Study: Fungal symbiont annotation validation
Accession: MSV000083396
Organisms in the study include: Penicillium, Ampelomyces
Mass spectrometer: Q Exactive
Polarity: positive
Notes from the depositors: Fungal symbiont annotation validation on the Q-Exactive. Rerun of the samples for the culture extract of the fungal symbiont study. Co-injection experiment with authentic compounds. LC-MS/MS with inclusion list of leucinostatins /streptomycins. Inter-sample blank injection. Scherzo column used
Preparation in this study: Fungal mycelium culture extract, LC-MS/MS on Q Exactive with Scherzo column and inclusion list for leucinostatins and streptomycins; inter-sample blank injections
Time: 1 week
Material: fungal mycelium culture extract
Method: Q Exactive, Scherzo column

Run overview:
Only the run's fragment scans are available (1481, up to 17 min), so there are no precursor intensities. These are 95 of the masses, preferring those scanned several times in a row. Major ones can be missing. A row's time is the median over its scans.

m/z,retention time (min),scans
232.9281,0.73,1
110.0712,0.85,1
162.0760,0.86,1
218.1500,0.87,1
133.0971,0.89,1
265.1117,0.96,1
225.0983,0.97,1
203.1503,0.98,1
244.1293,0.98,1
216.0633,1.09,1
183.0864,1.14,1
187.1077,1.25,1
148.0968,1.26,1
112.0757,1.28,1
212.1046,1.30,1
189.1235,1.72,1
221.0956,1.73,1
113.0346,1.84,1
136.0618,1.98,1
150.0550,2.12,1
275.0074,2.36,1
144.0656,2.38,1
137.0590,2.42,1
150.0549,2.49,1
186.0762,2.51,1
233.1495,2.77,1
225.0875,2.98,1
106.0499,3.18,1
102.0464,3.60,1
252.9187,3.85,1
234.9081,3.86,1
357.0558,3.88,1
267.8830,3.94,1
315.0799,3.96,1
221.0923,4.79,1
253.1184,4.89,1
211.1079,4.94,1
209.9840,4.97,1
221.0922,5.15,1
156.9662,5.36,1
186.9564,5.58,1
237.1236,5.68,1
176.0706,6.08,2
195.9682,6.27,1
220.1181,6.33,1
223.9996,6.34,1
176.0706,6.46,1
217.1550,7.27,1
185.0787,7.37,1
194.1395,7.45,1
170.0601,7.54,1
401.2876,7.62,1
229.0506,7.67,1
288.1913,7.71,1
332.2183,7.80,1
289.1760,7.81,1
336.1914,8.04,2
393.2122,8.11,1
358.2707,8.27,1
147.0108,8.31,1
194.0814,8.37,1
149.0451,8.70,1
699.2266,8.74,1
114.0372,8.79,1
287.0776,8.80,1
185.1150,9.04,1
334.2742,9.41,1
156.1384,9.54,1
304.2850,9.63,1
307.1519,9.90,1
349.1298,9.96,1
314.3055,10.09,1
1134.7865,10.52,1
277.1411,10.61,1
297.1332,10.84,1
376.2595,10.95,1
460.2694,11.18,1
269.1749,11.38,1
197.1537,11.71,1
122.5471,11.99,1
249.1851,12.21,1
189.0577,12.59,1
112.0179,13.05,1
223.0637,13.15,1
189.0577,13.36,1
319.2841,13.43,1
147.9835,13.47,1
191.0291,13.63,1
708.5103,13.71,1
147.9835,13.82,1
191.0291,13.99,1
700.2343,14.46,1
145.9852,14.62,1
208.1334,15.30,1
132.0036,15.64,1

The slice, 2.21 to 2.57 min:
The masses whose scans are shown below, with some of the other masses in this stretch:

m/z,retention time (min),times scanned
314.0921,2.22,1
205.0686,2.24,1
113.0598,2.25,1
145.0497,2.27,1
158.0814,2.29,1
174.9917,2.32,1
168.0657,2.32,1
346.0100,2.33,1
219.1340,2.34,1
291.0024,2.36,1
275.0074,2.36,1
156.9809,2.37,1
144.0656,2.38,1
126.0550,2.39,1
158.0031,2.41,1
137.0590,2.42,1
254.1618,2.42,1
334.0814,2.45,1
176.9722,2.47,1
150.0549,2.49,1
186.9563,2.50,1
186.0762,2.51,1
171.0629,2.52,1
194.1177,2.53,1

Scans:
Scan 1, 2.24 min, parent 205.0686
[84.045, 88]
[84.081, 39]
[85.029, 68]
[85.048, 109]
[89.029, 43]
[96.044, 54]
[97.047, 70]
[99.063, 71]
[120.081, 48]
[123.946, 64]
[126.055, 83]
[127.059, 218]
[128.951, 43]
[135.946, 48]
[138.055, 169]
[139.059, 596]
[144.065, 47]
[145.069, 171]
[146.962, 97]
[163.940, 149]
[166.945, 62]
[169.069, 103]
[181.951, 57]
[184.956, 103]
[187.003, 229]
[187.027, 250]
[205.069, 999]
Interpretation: Ion formula probably C6H14NaO6+. The call may need more than this one scan.

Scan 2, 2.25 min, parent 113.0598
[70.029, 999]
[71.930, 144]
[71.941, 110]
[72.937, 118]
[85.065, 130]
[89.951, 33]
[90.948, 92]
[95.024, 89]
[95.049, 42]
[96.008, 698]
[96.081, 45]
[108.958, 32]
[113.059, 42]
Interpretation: Ion formula probably C6H9O2+. The call may need more than this one scan.

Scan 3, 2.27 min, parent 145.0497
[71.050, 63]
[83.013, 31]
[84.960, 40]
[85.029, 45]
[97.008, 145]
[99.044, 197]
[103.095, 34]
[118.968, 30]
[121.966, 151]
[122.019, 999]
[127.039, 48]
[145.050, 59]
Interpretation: Composition C6H9O4+; not identified further. Much of the strong signal is not assigned to this ion.

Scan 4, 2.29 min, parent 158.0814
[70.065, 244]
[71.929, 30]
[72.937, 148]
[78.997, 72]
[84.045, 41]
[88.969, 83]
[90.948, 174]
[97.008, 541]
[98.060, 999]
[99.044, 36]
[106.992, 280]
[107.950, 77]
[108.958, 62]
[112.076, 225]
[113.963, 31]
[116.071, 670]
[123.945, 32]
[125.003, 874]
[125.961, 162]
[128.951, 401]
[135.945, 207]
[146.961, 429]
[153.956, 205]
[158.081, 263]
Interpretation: Ion formula probably C7H12NO3+. This ion alone may not settle the call. Much of the strong signal is not assigned to this ion.

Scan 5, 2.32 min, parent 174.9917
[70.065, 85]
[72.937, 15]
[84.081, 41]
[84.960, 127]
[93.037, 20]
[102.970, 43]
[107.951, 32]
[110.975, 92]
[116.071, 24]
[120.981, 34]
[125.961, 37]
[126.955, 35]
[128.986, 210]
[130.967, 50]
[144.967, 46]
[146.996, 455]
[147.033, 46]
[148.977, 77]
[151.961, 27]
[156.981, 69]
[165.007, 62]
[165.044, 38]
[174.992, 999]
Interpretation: Probably not a sample metabolite as such: calcium adduct ion, CaC4H7O5+. Estimated probability 0.82.

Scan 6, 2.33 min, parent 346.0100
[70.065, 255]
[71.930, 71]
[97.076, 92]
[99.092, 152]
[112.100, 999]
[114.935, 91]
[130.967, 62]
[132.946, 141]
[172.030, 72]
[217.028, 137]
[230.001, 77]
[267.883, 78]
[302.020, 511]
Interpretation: Losses from the precursor: CO2 to 302.020. Small ions: 99.092 C5H11N2+, 97.076 C5H9N2+, 70.065 C4H8N+. Commonly read as 70.065 (proline immonium), though other structures fit.

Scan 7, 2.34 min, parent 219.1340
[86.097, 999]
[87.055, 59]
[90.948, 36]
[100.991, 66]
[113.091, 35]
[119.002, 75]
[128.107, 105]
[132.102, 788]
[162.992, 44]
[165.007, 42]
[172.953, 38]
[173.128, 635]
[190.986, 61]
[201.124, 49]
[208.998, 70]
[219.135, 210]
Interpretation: [M+H]+ of C9H18N2O4; probably Serylleucine, CC(C)CC(NC(=O)C(N)CO)C(=O)O or a near isomer. Estimated probability 0.70.
Peak formulas, by exact mass: 86.097: C5H12N+; 87.055: C3H7N2O+; 128.107: C7H14NO+; 132.102: C6H14NO2+; 173.128: C8H17N2O2+; 201.124: C9H17N2O3+; 219.135: C9H19N2O4+ (precursor)

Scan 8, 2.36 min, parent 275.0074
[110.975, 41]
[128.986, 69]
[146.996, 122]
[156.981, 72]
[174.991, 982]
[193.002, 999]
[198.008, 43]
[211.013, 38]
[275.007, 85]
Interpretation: Reads as metal adduct ion. Estimated probability 0.89.

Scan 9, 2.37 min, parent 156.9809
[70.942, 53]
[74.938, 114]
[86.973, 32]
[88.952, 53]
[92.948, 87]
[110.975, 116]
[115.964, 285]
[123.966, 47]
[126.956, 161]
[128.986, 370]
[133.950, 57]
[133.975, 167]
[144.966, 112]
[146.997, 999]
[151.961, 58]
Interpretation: Reads as metal adduct ion. Estimated probability 0.59.

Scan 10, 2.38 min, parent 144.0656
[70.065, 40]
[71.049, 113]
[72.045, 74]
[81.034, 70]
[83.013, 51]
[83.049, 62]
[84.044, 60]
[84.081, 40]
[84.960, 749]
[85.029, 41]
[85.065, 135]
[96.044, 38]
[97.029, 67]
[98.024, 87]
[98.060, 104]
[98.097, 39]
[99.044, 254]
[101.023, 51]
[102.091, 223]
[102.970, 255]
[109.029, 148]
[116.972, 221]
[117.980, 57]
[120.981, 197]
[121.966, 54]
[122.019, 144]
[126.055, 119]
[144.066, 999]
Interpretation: Composition C6H10NO3+; not identified further. May be an in-source fragment.

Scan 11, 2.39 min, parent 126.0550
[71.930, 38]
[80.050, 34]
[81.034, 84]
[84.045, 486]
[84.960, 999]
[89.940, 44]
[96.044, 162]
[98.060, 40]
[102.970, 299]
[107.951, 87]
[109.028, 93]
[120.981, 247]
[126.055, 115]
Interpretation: Composition C6H8NO2+; not identified further. May be an in-source fragment. Much of the strong signal is not assigned to this ion.

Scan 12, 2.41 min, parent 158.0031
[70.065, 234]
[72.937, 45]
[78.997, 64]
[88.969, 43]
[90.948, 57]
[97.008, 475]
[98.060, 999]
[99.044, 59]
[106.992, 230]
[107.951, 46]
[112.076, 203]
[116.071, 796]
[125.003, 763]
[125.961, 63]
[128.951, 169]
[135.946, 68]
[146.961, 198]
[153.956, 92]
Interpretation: No annotation.

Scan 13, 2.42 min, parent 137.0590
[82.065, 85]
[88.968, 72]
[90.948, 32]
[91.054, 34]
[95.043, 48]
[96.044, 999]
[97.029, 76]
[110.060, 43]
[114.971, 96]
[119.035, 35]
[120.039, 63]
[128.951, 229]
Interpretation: Small ions: 97.029 C5H5O2+, 96.044 C5H6NO+.

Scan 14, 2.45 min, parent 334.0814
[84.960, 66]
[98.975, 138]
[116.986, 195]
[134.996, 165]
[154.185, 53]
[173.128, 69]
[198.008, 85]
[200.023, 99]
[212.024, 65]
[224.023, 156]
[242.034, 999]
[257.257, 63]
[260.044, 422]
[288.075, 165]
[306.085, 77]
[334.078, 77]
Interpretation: Reads as metal adduct ion. Estimated probability 0.70.

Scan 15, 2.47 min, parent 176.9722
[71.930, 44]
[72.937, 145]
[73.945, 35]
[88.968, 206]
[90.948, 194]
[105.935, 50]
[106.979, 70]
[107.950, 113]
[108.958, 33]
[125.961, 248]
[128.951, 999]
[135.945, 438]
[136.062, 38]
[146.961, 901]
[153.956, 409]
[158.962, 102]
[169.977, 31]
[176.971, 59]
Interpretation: Reads as inorganic or metal-containing ion. Estimated probability 0.80.

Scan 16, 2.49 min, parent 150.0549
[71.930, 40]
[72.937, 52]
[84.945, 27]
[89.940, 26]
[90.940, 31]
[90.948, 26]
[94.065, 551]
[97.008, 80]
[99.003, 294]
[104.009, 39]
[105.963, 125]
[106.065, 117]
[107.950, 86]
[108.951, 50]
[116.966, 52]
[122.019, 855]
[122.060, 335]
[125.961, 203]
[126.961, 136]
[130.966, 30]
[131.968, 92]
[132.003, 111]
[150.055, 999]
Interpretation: Composition C8H8NO2+; not identified further.

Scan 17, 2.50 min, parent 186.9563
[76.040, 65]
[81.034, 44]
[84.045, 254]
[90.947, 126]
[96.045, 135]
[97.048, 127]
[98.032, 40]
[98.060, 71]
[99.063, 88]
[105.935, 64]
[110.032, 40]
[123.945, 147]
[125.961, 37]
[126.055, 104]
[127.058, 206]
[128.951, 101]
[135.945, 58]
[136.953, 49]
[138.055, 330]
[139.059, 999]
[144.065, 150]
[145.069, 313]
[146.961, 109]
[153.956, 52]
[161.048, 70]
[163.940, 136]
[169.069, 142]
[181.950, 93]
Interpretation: Unassigned.

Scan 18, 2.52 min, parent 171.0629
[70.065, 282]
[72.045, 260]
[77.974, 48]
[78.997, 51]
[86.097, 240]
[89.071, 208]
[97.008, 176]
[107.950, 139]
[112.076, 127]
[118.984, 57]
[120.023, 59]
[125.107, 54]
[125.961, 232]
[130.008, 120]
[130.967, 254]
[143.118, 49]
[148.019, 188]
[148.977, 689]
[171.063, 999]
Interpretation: Small ions: 89.071 C3H9N2O+.

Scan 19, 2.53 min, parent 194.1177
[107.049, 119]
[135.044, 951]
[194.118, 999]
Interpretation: Tentatively (4-carboxyphenyl)methyl-trimethylazanium, C[N+](C)(C)Cc1ccc(C(=O)O)cc1 or a related isomer (C11H16NO2, [M]+). Estimated probability 0.52.
Peak formulas, by exact mass: 107.049: C7H7O+; 135.044: C8H7O2+; 194.118: C11H16NO2+ (precursor)
Chance of each structure for C11H16NO2 [M]+: (4-carboxyphenyl)methyl-trimethylazanium, C[N+](C)(C)Cc1ccc(C(=O)O)cc1 0.34; (3-carboxyphenyl)methyl-trimethylazanium, C[N+](C)(C)Cc1cccc(C(=O)O)c1 0.06; other 0.60

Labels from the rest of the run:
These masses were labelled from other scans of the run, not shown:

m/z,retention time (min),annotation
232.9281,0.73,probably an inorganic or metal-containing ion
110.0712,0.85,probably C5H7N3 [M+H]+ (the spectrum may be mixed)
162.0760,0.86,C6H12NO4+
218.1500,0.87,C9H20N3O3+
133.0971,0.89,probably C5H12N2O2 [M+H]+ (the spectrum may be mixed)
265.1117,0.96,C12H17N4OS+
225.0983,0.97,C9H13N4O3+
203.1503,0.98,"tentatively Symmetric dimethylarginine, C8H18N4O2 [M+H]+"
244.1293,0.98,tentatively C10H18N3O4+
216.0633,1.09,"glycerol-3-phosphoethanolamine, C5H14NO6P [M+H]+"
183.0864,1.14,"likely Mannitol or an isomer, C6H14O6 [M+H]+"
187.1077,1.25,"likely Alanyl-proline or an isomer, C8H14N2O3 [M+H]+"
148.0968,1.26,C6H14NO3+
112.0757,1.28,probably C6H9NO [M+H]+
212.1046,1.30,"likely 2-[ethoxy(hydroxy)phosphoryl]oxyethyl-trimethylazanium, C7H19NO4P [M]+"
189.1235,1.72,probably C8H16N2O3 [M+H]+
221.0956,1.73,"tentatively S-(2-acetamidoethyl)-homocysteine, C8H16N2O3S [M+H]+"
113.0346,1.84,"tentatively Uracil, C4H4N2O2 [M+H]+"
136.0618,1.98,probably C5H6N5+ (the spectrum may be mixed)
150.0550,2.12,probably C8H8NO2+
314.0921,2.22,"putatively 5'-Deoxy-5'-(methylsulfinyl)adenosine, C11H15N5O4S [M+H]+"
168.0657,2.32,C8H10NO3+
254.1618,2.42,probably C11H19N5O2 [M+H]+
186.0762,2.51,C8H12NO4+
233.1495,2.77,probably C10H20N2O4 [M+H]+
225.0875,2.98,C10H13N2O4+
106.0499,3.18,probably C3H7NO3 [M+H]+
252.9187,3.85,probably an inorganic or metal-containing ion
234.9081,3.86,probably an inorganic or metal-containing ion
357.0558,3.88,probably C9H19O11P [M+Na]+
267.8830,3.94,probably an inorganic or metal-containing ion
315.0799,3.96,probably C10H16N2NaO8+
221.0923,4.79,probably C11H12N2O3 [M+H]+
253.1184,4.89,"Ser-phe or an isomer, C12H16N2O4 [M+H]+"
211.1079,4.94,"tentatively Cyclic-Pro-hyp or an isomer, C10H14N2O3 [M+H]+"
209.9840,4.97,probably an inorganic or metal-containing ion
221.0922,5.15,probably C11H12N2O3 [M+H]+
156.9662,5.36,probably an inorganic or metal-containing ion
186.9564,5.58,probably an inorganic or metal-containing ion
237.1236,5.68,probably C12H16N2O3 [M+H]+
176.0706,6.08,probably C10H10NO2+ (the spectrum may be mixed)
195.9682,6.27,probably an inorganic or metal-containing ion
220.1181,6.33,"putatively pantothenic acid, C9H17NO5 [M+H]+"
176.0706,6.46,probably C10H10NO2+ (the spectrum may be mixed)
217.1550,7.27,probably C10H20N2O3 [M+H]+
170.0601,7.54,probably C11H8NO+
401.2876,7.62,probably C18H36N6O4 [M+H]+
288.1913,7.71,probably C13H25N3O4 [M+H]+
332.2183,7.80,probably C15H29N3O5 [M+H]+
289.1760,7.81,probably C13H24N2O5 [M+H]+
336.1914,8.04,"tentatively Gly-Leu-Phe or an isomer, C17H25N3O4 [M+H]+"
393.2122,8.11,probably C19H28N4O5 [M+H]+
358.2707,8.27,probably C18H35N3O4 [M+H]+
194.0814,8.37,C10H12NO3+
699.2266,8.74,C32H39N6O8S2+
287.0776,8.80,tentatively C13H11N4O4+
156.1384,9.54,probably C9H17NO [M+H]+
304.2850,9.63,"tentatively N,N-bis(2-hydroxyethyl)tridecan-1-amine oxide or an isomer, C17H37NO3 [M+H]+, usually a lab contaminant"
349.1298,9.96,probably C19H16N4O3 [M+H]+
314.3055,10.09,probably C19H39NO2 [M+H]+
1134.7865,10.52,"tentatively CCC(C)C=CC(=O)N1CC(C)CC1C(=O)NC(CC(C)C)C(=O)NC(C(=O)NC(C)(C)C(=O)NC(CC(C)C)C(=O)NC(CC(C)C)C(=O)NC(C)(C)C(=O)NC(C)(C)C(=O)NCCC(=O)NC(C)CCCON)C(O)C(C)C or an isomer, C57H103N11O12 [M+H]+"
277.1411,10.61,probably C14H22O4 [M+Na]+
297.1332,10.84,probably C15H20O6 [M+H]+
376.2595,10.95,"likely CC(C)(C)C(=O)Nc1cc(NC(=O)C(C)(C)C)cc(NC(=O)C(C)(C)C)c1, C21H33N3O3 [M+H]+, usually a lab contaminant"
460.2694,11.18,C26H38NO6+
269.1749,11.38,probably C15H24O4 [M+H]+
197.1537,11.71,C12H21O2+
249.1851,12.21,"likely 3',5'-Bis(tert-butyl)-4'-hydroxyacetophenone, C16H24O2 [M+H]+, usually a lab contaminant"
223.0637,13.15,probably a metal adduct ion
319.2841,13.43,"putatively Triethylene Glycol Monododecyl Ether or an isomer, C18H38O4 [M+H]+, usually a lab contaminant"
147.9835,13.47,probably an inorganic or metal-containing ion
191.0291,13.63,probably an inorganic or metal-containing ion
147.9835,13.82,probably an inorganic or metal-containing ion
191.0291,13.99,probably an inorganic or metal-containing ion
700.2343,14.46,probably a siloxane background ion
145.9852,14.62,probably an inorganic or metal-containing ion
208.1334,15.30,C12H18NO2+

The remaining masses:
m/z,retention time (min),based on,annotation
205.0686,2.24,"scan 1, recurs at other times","tentatively C6H14NaO6+ (perhaps background, or a peak's tail)"
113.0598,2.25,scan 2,tentatively C6H9O2+
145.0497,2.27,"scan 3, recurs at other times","probably C6H9O4+ (the spectrum may be mixed) (perhaps background, or a peak's tail)"
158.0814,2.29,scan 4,tentatively C7H12NO3+ (the spectrum may be mixed)
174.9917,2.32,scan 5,probably a calcium adduct ion
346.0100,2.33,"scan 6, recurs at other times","unknown (perhaps background, or a peak's tail)"
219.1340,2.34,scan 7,"likely Serylleucine or an isomer, C9H18N2O4 [M+H]+"
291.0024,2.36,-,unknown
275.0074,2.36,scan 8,probably a metal adduct ion
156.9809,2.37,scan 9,probably a metal adduct ion
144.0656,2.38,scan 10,probably C6H10NO3+
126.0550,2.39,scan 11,probably C6H8NO2+ (the spectrum may be mixed)
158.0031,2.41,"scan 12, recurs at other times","unknown (perhaps background, or a peak's tail)"
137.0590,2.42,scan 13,unknown
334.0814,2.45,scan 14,probably a metal adduct ion
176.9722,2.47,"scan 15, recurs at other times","probably an inorganic or metal-containing ion (perhaps background, or a peak's tail)"
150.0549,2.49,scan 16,probably C8H8NO2+
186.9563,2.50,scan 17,unknown
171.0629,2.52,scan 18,unknown
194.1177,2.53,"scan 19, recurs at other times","tentatively (4-carboxyphenyl)methyl-trimethylazanium or an isomer, C11H16NO2 [M]+, usually a lab contaminant (perhaps background, or a peak's tail)"
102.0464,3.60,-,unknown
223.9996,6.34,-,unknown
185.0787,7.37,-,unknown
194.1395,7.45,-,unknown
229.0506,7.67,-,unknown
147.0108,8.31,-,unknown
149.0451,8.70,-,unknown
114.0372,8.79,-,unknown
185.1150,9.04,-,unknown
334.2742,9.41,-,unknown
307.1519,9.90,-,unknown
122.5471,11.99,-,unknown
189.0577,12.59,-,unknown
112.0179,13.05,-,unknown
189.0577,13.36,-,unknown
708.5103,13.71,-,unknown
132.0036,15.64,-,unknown